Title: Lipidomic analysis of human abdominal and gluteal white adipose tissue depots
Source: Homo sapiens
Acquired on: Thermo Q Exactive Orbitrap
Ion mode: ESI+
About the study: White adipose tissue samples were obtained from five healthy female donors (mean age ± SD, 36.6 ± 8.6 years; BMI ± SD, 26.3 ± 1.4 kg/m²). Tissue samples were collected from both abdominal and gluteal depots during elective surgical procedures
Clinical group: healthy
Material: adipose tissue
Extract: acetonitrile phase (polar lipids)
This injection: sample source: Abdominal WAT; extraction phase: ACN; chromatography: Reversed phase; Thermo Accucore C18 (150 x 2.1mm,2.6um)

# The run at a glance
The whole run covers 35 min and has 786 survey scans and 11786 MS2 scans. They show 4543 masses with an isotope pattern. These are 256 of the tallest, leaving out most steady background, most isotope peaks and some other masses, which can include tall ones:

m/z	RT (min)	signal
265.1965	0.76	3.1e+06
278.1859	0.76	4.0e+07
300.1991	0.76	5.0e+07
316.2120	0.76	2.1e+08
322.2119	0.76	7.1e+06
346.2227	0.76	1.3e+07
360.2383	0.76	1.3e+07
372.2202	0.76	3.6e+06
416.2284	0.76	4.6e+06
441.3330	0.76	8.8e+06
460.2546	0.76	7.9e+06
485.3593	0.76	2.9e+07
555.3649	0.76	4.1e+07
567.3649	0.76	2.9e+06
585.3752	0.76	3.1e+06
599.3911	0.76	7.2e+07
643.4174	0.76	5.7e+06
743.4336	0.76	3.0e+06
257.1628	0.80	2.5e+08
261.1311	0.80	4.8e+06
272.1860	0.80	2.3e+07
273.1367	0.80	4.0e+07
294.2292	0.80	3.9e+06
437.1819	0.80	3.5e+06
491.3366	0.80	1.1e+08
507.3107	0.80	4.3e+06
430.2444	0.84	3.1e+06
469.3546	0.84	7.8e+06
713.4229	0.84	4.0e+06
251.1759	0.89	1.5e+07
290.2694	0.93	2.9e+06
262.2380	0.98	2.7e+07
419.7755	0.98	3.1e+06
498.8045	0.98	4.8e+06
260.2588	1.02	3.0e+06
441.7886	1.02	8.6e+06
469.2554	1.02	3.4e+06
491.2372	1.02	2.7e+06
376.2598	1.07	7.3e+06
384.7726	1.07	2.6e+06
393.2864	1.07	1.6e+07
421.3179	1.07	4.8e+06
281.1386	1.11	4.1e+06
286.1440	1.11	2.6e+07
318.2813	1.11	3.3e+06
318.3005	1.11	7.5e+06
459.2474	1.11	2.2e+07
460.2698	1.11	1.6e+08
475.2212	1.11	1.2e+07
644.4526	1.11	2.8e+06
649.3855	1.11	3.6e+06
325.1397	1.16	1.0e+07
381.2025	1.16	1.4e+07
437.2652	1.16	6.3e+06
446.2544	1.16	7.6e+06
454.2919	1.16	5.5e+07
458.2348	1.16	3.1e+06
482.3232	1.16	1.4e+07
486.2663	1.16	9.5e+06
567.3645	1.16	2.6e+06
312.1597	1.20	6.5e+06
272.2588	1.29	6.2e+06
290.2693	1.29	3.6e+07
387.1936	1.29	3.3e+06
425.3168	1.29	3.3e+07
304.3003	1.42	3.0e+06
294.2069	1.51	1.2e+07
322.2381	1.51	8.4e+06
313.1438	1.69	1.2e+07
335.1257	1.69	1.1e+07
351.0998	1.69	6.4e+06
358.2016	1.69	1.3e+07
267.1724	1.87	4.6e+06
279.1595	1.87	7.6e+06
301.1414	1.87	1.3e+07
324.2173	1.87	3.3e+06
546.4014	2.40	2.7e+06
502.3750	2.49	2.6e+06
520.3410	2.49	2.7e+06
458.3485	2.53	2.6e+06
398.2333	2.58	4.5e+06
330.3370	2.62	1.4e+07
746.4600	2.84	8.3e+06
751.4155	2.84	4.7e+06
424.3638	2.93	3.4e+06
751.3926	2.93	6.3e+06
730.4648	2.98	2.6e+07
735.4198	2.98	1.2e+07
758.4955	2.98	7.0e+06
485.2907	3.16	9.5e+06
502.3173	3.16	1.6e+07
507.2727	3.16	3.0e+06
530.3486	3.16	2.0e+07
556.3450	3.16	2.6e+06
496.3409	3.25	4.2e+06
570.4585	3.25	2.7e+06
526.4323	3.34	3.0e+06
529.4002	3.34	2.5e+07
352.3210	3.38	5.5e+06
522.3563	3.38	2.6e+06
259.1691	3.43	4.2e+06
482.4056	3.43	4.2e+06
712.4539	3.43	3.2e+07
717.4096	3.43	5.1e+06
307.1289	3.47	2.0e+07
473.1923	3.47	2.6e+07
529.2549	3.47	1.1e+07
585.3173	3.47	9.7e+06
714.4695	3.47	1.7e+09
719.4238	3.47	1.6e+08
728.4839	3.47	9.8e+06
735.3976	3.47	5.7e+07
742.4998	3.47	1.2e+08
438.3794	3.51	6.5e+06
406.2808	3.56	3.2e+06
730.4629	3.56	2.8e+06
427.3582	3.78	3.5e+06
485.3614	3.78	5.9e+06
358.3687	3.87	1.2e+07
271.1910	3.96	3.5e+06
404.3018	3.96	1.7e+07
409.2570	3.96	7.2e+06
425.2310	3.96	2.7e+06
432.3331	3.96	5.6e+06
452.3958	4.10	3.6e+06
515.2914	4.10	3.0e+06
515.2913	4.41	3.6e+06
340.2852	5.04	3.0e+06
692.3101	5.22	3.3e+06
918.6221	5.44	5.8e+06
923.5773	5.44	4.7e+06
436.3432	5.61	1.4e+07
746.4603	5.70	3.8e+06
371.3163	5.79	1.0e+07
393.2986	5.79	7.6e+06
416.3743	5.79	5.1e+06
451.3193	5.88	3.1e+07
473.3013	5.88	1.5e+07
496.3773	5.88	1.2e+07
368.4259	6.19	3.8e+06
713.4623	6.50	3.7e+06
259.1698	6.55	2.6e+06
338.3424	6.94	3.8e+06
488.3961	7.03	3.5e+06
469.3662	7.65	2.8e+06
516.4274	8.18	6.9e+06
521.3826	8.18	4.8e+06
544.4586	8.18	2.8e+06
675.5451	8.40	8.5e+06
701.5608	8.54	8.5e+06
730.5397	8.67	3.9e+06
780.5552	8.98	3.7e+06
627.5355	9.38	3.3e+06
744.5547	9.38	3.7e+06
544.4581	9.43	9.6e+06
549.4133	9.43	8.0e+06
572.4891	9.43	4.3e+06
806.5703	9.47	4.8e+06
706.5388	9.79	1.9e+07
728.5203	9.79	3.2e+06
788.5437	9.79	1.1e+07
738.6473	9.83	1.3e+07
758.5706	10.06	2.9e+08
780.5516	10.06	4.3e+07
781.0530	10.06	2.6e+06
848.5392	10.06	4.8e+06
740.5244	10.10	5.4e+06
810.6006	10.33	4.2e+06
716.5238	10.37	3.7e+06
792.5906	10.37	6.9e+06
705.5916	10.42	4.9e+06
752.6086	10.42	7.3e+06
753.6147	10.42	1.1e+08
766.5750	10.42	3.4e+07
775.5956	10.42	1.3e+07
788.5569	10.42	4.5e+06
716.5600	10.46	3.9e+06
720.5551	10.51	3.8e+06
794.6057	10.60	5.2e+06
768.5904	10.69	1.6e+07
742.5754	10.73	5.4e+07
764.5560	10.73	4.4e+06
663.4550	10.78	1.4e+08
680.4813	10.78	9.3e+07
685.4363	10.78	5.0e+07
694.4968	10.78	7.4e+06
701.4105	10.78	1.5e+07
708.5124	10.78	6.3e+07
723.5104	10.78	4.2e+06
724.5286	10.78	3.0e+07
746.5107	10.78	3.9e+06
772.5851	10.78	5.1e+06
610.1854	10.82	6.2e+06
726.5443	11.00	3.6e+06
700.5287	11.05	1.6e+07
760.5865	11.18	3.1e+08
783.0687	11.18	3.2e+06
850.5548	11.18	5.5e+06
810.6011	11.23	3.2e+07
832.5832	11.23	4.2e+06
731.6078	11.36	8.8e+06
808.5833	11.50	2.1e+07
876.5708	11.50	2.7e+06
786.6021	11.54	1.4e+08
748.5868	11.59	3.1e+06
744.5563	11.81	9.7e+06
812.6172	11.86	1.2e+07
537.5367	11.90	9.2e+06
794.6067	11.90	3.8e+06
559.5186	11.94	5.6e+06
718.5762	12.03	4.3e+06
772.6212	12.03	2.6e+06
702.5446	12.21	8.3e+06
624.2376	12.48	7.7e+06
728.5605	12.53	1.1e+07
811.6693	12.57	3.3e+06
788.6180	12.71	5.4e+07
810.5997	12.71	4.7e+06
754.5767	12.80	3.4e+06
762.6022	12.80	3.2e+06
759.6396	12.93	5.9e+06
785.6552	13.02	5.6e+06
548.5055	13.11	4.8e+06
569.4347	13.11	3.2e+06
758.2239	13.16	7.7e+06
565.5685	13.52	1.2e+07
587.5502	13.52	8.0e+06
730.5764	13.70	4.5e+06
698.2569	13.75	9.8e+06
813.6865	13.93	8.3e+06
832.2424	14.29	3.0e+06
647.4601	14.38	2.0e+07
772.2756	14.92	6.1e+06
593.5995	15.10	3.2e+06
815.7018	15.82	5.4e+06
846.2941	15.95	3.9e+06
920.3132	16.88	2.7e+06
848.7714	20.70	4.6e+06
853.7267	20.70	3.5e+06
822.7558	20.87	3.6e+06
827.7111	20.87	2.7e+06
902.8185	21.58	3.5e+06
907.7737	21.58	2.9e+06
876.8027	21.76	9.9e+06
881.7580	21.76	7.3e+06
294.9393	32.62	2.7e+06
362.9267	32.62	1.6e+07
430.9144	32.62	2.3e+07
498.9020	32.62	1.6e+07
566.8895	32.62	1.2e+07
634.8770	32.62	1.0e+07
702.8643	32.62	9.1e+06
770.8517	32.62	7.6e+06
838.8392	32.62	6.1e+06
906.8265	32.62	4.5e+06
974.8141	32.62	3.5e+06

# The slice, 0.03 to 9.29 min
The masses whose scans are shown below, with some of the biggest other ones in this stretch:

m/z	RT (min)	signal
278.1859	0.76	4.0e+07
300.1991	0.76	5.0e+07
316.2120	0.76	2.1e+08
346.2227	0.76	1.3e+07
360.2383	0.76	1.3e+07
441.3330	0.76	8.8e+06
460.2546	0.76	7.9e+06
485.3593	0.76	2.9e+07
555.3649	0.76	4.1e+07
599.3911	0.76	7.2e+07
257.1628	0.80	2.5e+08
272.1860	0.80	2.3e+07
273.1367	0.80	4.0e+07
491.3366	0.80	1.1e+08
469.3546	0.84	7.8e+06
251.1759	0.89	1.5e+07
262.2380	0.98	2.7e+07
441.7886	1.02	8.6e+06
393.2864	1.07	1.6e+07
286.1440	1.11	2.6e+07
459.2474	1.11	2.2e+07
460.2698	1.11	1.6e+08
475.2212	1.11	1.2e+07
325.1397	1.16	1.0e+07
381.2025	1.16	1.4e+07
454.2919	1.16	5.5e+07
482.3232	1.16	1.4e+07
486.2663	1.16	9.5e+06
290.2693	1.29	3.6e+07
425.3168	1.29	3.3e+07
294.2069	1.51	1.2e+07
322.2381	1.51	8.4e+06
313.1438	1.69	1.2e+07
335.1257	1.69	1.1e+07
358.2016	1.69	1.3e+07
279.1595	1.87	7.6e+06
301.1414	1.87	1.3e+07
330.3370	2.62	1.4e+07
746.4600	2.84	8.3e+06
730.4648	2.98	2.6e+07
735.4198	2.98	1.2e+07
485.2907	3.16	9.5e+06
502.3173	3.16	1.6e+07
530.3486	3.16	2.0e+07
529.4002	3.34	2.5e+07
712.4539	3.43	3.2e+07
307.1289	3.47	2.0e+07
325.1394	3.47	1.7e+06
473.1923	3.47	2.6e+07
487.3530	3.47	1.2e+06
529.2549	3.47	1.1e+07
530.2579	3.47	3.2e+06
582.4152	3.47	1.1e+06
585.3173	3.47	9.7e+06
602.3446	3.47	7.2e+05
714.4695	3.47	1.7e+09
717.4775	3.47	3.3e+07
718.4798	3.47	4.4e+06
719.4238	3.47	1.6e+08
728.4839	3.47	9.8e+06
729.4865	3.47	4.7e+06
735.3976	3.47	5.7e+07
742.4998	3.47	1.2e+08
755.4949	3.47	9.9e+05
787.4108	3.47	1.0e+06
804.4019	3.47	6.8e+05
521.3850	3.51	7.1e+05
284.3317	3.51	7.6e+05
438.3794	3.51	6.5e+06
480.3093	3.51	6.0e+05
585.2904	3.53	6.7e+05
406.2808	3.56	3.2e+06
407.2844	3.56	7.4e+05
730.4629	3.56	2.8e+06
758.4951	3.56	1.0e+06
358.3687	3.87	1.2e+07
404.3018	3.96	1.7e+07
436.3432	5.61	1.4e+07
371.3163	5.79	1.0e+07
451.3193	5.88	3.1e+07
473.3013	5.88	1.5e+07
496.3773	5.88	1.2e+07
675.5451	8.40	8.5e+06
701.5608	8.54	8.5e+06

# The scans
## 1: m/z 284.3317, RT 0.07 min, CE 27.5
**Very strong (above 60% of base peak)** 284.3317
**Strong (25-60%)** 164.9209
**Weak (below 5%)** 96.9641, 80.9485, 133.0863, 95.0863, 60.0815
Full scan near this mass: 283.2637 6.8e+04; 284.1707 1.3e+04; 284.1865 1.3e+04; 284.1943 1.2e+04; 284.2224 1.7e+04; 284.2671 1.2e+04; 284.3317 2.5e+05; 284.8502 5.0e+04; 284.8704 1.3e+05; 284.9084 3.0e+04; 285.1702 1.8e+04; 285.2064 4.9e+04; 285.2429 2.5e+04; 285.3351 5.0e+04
Ion formula probably C19H42N+. This spectrum alone may not be enough to confirm it.

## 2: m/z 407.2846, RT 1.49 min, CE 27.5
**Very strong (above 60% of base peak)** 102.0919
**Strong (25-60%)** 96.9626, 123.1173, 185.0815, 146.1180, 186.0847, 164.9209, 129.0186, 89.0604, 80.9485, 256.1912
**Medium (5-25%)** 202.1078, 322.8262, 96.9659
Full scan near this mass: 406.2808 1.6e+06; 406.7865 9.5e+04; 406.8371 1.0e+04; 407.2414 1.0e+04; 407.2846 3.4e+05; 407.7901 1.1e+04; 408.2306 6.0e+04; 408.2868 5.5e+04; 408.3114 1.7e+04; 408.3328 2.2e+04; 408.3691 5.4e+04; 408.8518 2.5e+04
The ion is C20H40NO7+. The selected precursor is its M+1 isotope peak.

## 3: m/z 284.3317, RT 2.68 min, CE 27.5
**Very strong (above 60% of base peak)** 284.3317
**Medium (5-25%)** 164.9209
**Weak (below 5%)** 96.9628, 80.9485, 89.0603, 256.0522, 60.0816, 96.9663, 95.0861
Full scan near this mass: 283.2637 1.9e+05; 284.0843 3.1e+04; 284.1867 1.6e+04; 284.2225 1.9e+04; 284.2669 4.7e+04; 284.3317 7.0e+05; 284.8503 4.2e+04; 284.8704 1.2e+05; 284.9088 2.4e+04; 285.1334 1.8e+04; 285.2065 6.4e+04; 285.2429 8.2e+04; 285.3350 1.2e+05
Ion formula probably C19H42N+. This spectrum alone may not be enough to confirm it.

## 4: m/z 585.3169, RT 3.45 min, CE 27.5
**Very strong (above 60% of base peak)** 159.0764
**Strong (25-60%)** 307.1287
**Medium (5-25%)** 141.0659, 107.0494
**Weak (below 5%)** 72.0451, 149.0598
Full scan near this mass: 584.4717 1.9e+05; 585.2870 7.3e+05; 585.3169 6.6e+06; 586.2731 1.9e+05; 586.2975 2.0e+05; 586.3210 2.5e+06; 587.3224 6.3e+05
Likely CC(C)(C)c1cc(CCC(=O)OCCNC(=O)C(=O)NCCOC(=O)CCc2ccc(O)c(C(C)(C)C)c2)ccc1O (C32H44N2O8, [M+H]+). (p = 0.72). Likely class: Carboxylic acids and derivatives.
Chance of each structure for C32H44N2O8 [M+H]+: CC(C)(C)c1cc(CCC(=O)OCCNC(=O)C(=O)NCCOC(=O)CCc2ccc(O)c(C(C)(C)C)c2)ccc1O: 0.72; not listed: 0.28
Peaks: 107.0494 = C7H7O+ hydroxybenzyl; 141.0659 = C6H9N2O2+; 159.0764 = C6H11N2O3+

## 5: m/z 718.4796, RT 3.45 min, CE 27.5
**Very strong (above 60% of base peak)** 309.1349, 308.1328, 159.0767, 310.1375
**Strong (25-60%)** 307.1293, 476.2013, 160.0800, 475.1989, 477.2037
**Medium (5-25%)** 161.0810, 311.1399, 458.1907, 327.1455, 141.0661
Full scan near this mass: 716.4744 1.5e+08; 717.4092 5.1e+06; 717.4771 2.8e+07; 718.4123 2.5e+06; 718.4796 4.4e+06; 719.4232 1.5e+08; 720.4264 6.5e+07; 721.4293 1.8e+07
Low-mass fragments fit 159.0767 C6H11N2O3+, 141.0661 C6H9N2O2+. Formula: undetermined. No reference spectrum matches.

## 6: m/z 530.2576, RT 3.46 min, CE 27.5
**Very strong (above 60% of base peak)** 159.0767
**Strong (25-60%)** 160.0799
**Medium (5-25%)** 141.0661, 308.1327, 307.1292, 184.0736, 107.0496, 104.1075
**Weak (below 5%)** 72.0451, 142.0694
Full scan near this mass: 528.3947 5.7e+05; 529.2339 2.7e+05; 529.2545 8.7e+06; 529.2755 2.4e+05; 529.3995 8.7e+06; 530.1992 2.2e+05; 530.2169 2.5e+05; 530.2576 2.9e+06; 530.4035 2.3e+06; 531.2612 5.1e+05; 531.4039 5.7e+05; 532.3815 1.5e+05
Ion C28H37N2O8+, likely [M+H]+ of C28H36N2O8; structure open. The selected precursor is its M+1 isotope peak. (p = 0.84)

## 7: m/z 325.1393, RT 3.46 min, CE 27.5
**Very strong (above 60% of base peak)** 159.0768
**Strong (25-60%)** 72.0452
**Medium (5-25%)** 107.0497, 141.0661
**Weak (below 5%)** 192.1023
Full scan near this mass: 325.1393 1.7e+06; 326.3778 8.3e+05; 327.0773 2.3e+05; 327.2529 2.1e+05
Ion formula probably C15H21N2O6+. Possibly formed in the source. (p = 0.85).
Peaks: 72.0452 = C3H6NO+; 107.0497 = C7H7O+; 141.0661 = C6H9N2O2+; 159.0768 = C6H11N2O3+

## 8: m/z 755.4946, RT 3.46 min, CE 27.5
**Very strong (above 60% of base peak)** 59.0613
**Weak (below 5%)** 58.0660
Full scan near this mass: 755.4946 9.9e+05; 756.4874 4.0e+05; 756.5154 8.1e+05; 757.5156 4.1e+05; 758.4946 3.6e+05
Ion formula probably C42H67N4O8+. Another ion of the same compound would help confirm this. (p = 0.89).
Peaks: 58.0660 = C3H8N+; 59.0613 = C2H7N2+

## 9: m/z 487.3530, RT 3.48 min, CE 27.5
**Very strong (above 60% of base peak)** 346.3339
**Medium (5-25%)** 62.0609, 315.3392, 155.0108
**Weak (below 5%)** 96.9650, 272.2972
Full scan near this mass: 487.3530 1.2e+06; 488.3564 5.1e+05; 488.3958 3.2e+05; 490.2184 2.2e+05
Precursor loses C2H8NO4P to 346.3339. Candidate ion formulas, none certain: C29H47N2O4+, score 0.10. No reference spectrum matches.

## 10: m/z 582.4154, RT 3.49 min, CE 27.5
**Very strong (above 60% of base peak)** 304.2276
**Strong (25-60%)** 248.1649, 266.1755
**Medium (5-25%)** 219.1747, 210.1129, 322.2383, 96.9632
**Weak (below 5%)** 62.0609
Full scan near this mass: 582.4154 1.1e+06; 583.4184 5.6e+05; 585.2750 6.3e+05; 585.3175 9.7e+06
Likely CC(C)(C)c1cc(CCC(=O)NCCOC(=O)CCc2cc(C(C)(C)C)c(O)c(C(C)(C)C)c2)cc(C(C)(C)C)c1O (C36H55NO5, [M+H]+). (p = 0.75).
Chance of each structure for C36H55NO5 [M+H]+: CC(C)(C)c1cc(CCC(=O)NCCOC(=O)CCc2cc(C(C)(C)C)c(O)c(C(C)(C)C)c2)cc(C(C)(C)C)c1O: 0.75; not listed: 0.25
Peaks: 62.0609 = C2H8NO+; 210.1129 = C11H16NO3+; 219.1747 = C15H23O+ (*Cc1cc(C(C)(C)C)c(O)c(C(C)(C)C)c1); 248.1649 = C15H22NO2+; 266.1755 = C15H24NO3+; 304.2276 = C19H30NO2+ (*CCNC(=O)CCc1cc(C(C)(C)C)c(O)c(C(C)(C)C)c1); 322.2383 = C19H32NO3+

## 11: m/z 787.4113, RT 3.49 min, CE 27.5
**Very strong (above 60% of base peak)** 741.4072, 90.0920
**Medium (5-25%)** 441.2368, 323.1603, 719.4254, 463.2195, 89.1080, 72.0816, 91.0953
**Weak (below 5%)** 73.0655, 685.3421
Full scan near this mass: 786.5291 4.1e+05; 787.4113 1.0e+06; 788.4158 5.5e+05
Precursor loses CH2O2 to 741.4072. Low-mass fragments fit 90.0920 C4H12NO+, 89.1080 C4H13N2+. Formula: undetermined. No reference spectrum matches.

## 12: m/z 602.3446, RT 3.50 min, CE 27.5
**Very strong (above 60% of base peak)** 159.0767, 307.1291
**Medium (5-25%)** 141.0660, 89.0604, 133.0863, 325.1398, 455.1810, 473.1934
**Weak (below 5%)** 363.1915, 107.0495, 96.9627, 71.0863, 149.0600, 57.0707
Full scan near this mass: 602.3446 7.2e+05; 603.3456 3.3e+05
Comes out with scan 4, and together they fit one molecule, C32H44N2O8, as [M+H]+ there and [M+NH4]+ here. So this ion is probably C32H48N3O8+.
Peaks: 107.0495 = C7H7O+; 141.0660 = C6H9N2O2+; 159.0767 = C6H11N2O3+; 307.1291 = C15H19N2O5+; 325.1398 = C15H21N2O6+; 473.1934 = C24H29N2O8+

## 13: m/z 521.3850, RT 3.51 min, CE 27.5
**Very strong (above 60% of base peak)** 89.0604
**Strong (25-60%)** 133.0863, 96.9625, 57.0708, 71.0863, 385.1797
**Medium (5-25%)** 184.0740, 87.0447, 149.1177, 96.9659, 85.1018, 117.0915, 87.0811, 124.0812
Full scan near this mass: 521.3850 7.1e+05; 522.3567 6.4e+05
Low-mass fragments fit 149.1177 C7H17O3+, 133.0863 C6H13O3+, 117.0915 C6H13O2+, 89.0604 C4H9O2+, 87.0811 C5H11O+, 87.0447 C4H7O2+, 85.1018 C6H13+. Formula: undetermined. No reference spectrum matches.

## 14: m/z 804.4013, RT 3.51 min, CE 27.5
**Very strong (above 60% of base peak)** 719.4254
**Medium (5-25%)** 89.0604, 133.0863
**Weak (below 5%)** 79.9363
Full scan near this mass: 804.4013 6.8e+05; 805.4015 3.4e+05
Low-mass fragments fit 133.0863 C6H13O3+, 89.0604 C4H9O2+. Formula: undetermined. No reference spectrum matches.

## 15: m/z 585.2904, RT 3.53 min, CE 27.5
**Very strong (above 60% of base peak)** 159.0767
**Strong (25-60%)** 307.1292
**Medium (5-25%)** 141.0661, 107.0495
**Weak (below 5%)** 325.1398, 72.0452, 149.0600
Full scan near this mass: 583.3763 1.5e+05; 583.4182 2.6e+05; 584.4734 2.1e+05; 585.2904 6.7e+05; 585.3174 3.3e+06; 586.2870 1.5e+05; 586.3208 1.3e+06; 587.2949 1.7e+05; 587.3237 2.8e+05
Low-mass fragments fit 159.0767 C6H11N2O3+, 141.0661 C6H9N2O2+, 107.0495 C7H7O+. Candidate ion formulas, none certain: C28H42N4NaO8+, score 0.10. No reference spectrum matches. The spectrum may be mixed.

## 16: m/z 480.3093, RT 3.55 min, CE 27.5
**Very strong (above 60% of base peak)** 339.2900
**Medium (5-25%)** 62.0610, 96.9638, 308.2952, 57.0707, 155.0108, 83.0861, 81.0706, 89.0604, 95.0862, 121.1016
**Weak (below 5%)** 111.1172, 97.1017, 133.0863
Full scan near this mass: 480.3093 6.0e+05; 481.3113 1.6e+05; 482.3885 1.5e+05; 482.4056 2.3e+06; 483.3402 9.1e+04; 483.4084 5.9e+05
lysophosphatidylethanolamine; LPE 18:1; C23H46NO7P; [M+H]+.
Peaks: 57.0707 = C4H9+; 62.0610 = C2H8NO+; 81.0706 = C6H9+; 83.0861 = C6H11+; 89.0604 = C4H9O2+; 95.0862 = C7H11+; 97.1017 = C7H13+; 111.1172 = C8H15+; 121.1016 = C9H13+; 133.0863 = C6H13O3+; 155.0108 = C3H8O5P+; 308.2952 = C20H38NO+; 339.2900 = C21H39O3+

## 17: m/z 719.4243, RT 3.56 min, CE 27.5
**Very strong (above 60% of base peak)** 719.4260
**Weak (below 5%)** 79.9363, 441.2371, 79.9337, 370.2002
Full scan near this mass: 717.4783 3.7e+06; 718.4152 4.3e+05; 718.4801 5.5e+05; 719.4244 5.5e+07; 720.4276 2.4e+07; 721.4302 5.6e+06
Ion formula probably C40H60N2NaO8+. Another ion of the same compound would help confirm this.

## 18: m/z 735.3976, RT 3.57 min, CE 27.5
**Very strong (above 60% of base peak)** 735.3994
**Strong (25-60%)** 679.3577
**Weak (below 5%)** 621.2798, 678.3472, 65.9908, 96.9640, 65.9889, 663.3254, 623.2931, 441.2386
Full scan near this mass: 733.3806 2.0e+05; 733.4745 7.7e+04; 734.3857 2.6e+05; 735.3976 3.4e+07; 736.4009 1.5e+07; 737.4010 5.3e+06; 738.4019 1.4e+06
Comes out with scan 17, and together they fit one molecule, C40H60N2O8, as [M+Na]+ there and [M+K]+ here. That would make the ion C40H60KN2O8+.

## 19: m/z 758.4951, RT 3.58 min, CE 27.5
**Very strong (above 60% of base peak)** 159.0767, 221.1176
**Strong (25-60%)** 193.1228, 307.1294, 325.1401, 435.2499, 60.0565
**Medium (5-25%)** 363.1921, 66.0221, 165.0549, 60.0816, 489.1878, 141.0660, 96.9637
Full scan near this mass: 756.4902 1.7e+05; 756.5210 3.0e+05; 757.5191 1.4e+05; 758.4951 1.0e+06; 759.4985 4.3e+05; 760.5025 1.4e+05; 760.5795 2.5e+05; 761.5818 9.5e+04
Low-mass fragments fit 159.0767 C6H11N2O3+, 141.0660 C6H9N2O2+. Formula: undetermined. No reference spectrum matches.

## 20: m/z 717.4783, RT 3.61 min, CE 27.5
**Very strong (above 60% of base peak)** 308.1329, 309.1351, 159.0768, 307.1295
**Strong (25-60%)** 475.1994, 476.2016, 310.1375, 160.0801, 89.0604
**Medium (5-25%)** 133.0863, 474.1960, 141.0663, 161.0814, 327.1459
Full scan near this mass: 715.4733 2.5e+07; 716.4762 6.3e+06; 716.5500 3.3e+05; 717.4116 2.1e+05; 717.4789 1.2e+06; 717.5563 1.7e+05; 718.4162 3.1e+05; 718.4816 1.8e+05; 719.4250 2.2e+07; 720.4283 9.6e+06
Ion formula probably C36H70NaO12+. This spectrum alone may not be enough to confirm it.

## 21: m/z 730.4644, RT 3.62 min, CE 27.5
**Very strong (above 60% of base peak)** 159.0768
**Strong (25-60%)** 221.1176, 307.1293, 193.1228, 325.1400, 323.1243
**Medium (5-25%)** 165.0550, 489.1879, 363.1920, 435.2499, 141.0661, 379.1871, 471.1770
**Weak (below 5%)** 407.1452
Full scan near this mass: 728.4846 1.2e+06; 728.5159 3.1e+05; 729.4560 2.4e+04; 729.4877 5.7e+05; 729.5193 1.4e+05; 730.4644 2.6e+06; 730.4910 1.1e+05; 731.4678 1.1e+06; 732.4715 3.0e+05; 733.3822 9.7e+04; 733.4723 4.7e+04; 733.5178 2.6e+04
Ion formula probably C40H64N3O9+. (p = 0.52).
Peaks: 141.0661 = C6H9N2O2+; 159.0768 = C6H11N2O3+; 165.0550 = C9H9O3+; 193.1228 = C12H17O2+; 221.1176 = C13H17O3+; 307.1293 = C15H19N2O5+; 323.1243 = C15H19N2O6+; 325.1400 = C15H21N2O6+; 363.1920 = C19H27N2O5+; 379.1871 = C19H27N2O6+; 407.1452 = C19H23N2O8+; 435.2499 = C23H35N2O6+; 489.1879 = C24H29N2O9+

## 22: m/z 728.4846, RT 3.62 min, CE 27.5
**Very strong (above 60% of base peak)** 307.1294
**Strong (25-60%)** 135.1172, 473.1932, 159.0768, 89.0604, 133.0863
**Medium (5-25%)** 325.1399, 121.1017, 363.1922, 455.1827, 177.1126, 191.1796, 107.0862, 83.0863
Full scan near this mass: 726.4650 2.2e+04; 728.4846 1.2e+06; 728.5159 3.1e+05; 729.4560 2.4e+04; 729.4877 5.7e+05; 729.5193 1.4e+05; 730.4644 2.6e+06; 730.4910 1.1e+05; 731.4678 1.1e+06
Low-mass fragments fit 159.0768 C6H11N2O3+, 135.1172 C10H15+, 133.0863 C6H13O3+, 121.1017 C9H13+, 107.0862 C8H11+, 89.0604 C4H9O2+, 83.0863 C6H11+. Formula: undetermined. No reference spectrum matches.

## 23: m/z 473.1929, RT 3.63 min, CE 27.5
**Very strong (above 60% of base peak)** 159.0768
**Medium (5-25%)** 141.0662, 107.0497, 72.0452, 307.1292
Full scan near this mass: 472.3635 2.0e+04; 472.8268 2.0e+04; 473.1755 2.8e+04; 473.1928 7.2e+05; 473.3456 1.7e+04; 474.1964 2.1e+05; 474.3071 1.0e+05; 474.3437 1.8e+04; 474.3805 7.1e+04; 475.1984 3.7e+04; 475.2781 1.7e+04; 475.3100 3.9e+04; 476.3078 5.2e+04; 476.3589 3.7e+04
Ion C24H29N2O8+, likely [M+H]+ of C24H28N2O8; structure open. (p = 0.81).
Chance of each structure for C24H28N2O8 [M+H]+: O=C(CCc1ccc(O)cc1)OCCNC(=O)C(=O)NCCOC(=O)CCc1ccc(O)cc1 (in silico): 0.20; not listed: 0.80
Peaks: 72.0452 = C3H6NO+; 107.0497 = C7H7O+; 141.0662 = C6H9N2O2+; 159.0768 = C6H11N2O3+; 307.1292 = C15H19N2O5+

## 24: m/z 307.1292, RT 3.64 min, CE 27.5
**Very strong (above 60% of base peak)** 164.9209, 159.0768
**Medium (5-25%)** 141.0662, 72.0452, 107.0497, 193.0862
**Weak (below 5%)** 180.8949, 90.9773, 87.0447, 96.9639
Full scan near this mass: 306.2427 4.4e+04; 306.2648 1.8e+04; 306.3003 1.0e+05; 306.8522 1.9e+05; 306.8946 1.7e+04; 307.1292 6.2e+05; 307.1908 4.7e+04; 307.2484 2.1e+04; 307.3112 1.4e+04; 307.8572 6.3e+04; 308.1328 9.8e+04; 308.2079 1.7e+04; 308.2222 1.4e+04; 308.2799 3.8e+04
Ion formula probably C15H19N2O5+. Possibly formed in the source. (p = 0.90).
Peaks: 72.0452 = C3H6NO+; 107.0497 = C7H7O+; 141.0662 = C6H9N2O2+; 159.0768 = C6H11N2O3+; 193.0862 = C11H13O3+

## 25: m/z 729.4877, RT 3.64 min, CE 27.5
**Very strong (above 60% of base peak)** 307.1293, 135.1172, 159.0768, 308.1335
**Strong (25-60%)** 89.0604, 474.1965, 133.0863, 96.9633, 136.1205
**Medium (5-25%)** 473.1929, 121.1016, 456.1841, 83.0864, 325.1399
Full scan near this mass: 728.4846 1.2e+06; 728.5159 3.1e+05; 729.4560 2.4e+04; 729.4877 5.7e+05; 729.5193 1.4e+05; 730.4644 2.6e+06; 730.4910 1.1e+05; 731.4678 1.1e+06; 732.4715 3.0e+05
Low-mass fragments fit 159.0768 C6H11N2O3+, 135.1172 C10H15+, 133.0863 C6H13O3+, 121.1016 C9H13+, 89.0604 C4H9O2+. Formula: undetermined. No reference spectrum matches.

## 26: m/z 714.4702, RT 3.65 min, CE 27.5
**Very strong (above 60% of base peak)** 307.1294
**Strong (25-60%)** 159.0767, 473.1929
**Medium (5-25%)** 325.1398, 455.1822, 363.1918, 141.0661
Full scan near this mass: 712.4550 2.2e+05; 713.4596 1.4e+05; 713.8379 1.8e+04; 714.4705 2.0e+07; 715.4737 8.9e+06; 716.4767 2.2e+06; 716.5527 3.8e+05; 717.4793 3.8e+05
Appears at about the same time as scan 17, and the two masses fit one molecule, C40H60N2O8, as [M+Na]+ there and [M+NH4]+ here. Likely Antioxidant 697, CC(C)(C)c1cc(CCC(=O)OCCNC(=O)C(=O)NCCOC(=O)CCc2cc(C(C)(C)C)c(O)c(C(C)(C)C)c2)cc(C(C)(C)C)c1O (C40H60N2O8, [M+NH4]+). (p = 0.84). Likely class: Carboxylic acids and derivatives.
Chance of each structure for C40H60N2O8 [M+NH4]+: Antioxidant 697, CC(C)(C)c1cc(CCC(=O)OCCNC(=O)C(=O)NCCOC(=O)CCc2cc(C(C)(C)C)c(O)c(C(C)(C)C)c2)cc(C(C)(C)C)c1O: 0.84; not listed: 0.16
Peaks: 141.0661 = C6H9N2O2+; 159.0767 = C6H11N2O3+; 307.1294 = C15H19N2O5+; 325.1398 = C15H21N2O6+; 363.1918 = C19H27N2O5+; 473.1929 = C24H29N2O8+

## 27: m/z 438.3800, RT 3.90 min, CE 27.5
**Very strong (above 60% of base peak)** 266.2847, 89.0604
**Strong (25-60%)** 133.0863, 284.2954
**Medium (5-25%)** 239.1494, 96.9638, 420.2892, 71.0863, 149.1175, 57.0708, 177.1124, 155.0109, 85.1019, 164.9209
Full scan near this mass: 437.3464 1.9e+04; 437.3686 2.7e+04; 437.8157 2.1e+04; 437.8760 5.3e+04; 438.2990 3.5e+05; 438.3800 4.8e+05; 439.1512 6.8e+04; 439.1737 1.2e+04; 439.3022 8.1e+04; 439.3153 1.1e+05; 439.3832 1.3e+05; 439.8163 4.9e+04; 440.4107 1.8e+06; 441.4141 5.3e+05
Ion C23H52NO6+, likely [M+NH4]+ of C23H48O6; structure open. Much of the strong signal is not assigned to this ion.

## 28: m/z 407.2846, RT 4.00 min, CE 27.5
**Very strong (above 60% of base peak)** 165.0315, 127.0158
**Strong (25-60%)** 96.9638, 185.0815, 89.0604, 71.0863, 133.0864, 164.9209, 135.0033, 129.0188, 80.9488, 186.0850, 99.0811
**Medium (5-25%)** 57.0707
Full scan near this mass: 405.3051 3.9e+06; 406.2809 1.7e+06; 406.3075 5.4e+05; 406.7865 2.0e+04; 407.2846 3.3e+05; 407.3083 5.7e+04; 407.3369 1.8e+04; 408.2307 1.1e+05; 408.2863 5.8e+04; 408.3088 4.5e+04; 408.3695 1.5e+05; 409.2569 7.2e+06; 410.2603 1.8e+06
The ion is C20H40NO7+. The selected precursor is its M+1 isotope peak.

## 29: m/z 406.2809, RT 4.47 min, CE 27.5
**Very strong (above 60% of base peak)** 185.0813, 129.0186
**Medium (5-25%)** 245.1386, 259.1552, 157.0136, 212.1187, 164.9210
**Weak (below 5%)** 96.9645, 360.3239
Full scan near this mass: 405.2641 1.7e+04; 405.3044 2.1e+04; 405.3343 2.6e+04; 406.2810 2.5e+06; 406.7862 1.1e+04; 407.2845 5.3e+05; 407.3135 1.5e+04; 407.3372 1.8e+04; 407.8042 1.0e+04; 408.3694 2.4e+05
Tentatively CCCCCCOC(=O)C(O)(CC(=O)OCCCC)CC(=O)OCCCC or a related isomer (C20H36O7, [M+NH4]+). (p = 0.52). Likely class: Carboxylic acids and derivatives.
Chance of each structure for C20H36O7 [M+NH4]+: CCCCCCOC(=O)C(O)(CC(=O)OCCCC)CC(=O)OCCCC: 0.41; CCCCCCOC(=O)CC(O)(CC(=O)OCCCC)C(=O)OCCCC (in silico): 0.07; not listed: 0.52
Peaks: 129.0186 = C5H5O4+; 157.0136 = C6H5O5+; 185.0813 = C9H13O4+; 245.1386 = C12H21O5+; 259.1552 = C13H23O5+

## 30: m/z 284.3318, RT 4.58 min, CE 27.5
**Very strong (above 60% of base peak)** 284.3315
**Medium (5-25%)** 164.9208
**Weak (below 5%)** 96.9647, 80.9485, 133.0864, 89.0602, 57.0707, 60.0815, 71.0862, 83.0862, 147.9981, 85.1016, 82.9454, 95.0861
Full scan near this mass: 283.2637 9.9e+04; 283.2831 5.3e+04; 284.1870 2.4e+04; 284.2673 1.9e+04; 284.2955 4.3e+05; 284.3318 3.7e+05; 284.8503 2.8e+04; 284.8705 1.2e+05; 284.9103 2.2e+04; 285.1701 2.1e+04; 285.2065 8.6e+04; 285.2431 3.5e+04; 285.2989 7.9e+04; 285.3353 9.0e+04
Ion formula probably C19H42N+. This spectrum alone may not be enough to confirm it. The spectrum may be mixed.

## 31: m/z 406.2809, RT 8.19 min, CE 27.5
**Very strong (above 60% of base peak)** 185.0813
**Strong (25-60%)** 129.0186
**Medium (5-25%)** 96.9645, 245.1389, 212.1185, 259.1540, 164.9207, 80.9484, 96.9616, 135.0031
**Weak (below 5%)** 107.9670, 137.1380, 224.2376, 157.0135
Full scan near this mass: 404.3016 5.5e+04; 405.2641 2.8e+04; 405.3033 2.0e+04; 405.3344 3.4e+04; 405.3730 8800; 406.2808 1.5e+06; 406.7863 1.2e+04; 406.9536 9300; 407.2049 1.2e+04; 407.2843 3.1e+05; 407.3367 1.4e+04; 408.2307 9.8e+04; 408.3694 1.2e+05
Tentatively CCCCCCOC(=O)C(O)(CC(=O)OCCCC)CC(=O)OCCCC or a related isomer (C20H36O7, [M+NH4]+). (p = 0.52). Likely class: Carboxylic acids and derivatives.
Chance of each structure for C20H36O7 [M+NH4]+: CCCCCCOC(=O)C(O)(CC(=O)OCCCC)CC(=O)OCCCC: 0.41; CCCCCCOC(=O)CC(O)(CC(=O)OCCCC)C(=O)OCCCC (in silico): 0.07; not listed: 0.52
Peaks: 129.0186 = C5H5O4+; 185.0813 = C9H13O4+; 245.1389 = C12H21O5+; 259.1540 = C13H23O5+

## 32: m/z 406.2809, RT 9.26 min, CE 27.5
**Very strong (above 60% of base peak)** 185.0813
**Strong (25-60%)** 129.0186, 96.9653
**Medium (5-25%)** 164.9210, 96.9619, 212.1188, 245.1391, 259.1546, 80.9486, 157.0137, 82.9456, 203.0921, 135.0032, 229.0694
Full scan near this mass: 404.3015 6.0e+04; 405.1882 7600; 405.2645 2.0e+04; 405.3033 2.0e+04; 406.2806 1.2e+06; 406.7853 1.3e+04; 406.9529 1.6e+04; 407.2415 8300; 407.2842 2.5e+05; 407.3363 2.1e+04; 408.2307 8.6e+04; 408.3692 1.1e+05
Ion C20H40NO7+, likely [M+NH4]+ of C20H36O7; structure open. This scan alone may not settle the call. (p = 0.89).
Chance of each structure for C20H36O7 [M+NH4]+: CCCCCCOC(=O)C(O)(CC(=O)OCCCC)CC(=O)OCCCC: 0.16; CCCCCCOC(=O)CC(O)(CC(=O)OCCCC)C(=O)OCCCC (in silico): 0.09; not listed: 0.75
Peaks: 129.0186 = C5H5O4+; 157.0137 = C6H5O5+; 185.0813 = C9H13O4+; 203.0921 = C9H15O5+; 245.1391 = C12H21O5+; 259.1546 = C13H23O5+

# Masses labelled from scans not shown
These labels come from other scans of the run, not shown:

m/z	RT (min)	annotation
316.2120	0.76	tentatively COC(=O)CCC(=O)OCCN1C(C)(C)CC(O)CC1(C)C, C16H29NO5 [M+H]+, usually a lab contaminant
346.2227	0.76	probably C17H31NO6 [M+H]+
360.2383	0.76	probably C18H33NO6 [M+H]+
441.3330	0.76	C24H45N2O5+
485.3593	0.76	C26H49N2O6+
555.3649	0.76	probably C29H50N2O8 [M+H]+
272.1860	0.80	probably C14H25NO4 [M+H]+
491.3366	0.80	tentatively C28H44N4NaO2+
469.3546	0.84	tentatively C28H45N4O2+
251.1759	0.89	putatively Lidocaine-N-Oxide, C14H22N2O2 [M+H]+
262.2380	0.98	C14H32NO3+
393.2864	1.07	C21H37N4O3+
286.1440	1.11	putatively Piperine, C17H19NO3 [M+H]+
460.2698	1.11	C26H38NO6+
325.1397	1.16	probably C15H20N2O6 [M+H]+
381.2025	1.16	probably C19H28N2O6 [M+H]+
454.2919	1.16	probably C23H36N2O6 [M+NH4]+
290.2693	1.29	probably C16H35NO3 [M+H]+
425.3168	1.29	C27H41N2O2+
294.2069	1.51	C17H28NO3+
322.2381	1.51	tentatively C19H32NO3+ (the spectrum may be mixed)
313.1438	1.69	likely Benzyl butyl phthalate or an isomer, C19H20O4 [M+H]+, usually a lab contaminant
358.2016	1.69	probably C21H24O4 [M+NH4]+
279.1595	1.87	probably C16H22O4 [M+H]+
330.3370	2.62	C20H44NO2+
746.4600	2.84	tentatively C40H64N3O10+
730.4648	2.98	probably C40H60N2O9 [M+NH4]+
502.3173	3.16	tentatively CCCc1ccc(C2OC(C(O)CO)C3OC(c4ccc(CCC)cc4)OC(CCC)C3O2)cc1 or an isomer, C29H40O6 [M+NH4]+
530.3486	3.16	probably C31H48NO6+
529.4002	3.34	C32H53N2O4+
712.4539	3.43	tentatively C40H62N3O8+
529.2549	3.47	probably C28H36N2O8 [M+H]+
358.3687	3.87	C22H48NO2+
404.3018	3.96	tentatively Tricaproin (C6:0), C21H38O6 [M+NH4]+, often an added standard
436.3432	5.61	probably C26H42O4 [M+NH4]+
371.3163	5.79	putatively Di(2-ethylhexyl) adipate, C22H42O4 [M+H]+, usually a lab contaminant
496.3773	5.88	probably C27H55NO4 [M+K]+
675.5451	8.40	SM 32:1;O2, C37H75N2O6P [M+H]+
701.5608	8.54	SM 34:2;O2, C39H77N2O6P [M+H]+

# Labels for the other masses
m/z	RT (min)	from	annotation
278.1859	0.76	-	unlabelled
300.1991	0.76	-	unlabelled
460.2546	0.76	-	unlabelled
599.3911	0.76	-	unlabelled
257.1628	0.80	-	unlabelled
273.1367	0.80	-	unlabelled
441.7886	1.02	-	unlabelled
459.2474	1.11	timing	probably [M+Na]+ of the molecule that gives 454.2919 (C23H36N2O6)
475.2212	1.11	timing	probably [M+K]+ of the molecule that gives 454.2919 (C23H36N2O6)
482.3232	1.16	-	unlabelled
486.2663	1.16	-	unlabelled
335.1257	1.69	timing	probably [M+Na]+ of the molecule that gives 313.1438 (likely Benzyl butyl phthalate or an isomer), usually a lab contaminant
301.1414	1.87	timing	probably [M+Na]+ of the molecule that gives 279.1595 (C16H22O4)
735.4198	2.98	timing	probably [M+Na]+ of the molecule that gives 730.4648 (C40H60N2O9)
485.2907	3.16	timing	probably [M+H]+ of the molecule that gives 502.3173 (C29H40O6)
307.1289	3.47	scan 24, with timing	C15H19N2O5+, probably an in-source fragment of the molecule that gives 714.4695 (likely Antioxidant 697), usually a lab contaminant
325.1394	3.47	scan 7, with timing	C15H21N2O6+, probably an in-source fragment of the molecule that gives 714.4695 (likely Antioxidant 697), usually a lab contaminant
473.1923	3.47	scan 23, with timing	C24H29N2O8+, probably an in-source fragment of the molecule that gives 714.4695 (likely Antioxidant 697), usually a lab contaminant
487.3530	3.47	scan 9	unlabelled
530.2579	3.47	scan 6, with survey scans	probably an isotope peak of 529.2549
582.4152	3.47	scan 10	likely CC(C)(C)c1cc(CCC(=O)NCCOC(=O)CCc2cc(C(C)(C)C)c(O)c(C(C)(C)C)c2)cc(C(C)(C)C)c1O, C36H55NO5 [M+H]+
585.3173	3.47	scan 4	likely CC(C)(C)c1cc(CCC(=O)OCCNC(=O)C(=O)NCCOC(=O)CCc2ccc(O)c(C(C)(C)C)c2)ccc1O, C32H44N2O8 [M+H]+, usually a lab contaminant
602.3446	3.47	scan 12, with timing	probably [M+NH4]+ of the molecule that gives 585.3173 (C32H44N2O8), usually a lab contaminant
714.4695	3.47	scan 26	likely Antioxidant 697, C40H60N2O8 [M+NH4]+, usually a lab contaminant
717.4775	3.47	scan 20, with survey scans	probably an isotope peak of 714.4695, and not the ion that its scan alone suggests
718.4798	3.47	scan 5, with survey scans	probably an isotope peak of 714.4695
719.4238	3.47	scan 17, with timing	probably [M+Na]+ of the molecule that gives 714.4695 (likely Antioxidant 697), usually a lab contaminant
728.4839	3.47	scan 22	unlabelled
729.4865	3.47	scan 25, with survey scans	probably an isotope peak of 728.4839
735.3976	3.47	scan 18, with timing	probably [M+K]+ of the molecule that gives 714.4695 (likely Antioxidant 697), usually a lab contaminant
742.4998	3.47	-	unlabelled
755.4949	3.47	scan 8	tentatively C42H67N4O8+
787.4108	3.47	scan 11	unlabelled
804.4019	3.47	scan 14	unlabelled
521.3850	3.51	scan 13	unlabelled
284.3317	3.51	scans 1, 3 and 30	tentatively C19H42N+
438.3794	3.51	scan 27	probably C23H48O6 [M+NH4]+ (the spectrum may be mixed), in a PEG-type series, so probably a contaminant
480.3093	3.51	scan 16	LPE 18:1, C23H46NO7P [M+H]+
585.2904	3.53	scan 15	unlabelled
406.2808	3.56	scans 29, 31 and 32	tentatively CCCCCCOC(=O)C(O)(CC(=O)OCCCC)CC(=O)OCCCC or an isomer, C20H36O7 [M+NH4]+, usually a lab contaminant
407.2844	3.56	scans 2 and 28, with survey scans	probably an isotope peak of 406.2808
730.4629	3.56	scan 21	tentatively C40H64N3O9+
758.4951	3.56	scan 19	unlabelled
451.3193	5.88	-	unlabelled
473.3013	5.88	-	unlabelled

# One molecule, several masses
- At 1.16 min, 3 masses probably come from one molecule, C23H36N2O6: 454.2919 [M+NH4]+, 459.2474 [M+Na]+ and 475.2212 [M+K]+.
- At 1.69 min, 2 masses probably come from one molecule, likely Benzyl butyl phthalate or an isomer (C19H20O4), usually a lab contaminant: 313.1438 [M+H]+ and 335.1257 [M+Na]+.
- At 1.87 min, 2 masses probably come from one molecule, C16H22O4: 279.1595 [M+H]+ and 301.1414 [M+Na]+.
- At 2.98 min, 2 masses probably come from one molecule, C40H60N2O9: 730.4648 [M+NH4]+ and 735.4198 [M+Na]+.
- At 3.16 min, 2 masses probably come from one molecule, tentatively CCCc1ccc(C2OC(C(O)CO)C3OC(c4ccc(CCC)cc4)OC(CCC)C3O2)cc1 or an isomer (C29H40O6): 502.3173 [M+NH4]+ and 485.2907 [M+H]+.
- At 3.47 min, 6 masses probably come from one molecule, likely Antioxidant 697 (C40H60N2O8), usually a lab contaminant: 714.4695 [M+NH4]+, 719.4238 [M+Na]+, 735.3976 [M+K]+, 307.1289 fragment, 325.1394 fragment and 473.1923 fragment.
- At 3.47 min, 2 masses probably come from one molecule, likely CC(C)(C)c1cc(CCC(=O)OCCNC(=O)C(=O)NCCOC(=O)CCc2ccc(O)c(C(C)(C)C)c2)ccc1O (C32H44N2O8), usually a lab contaminant: 585.3173 [M+H]+ and 602.3446 [M+NH4]+.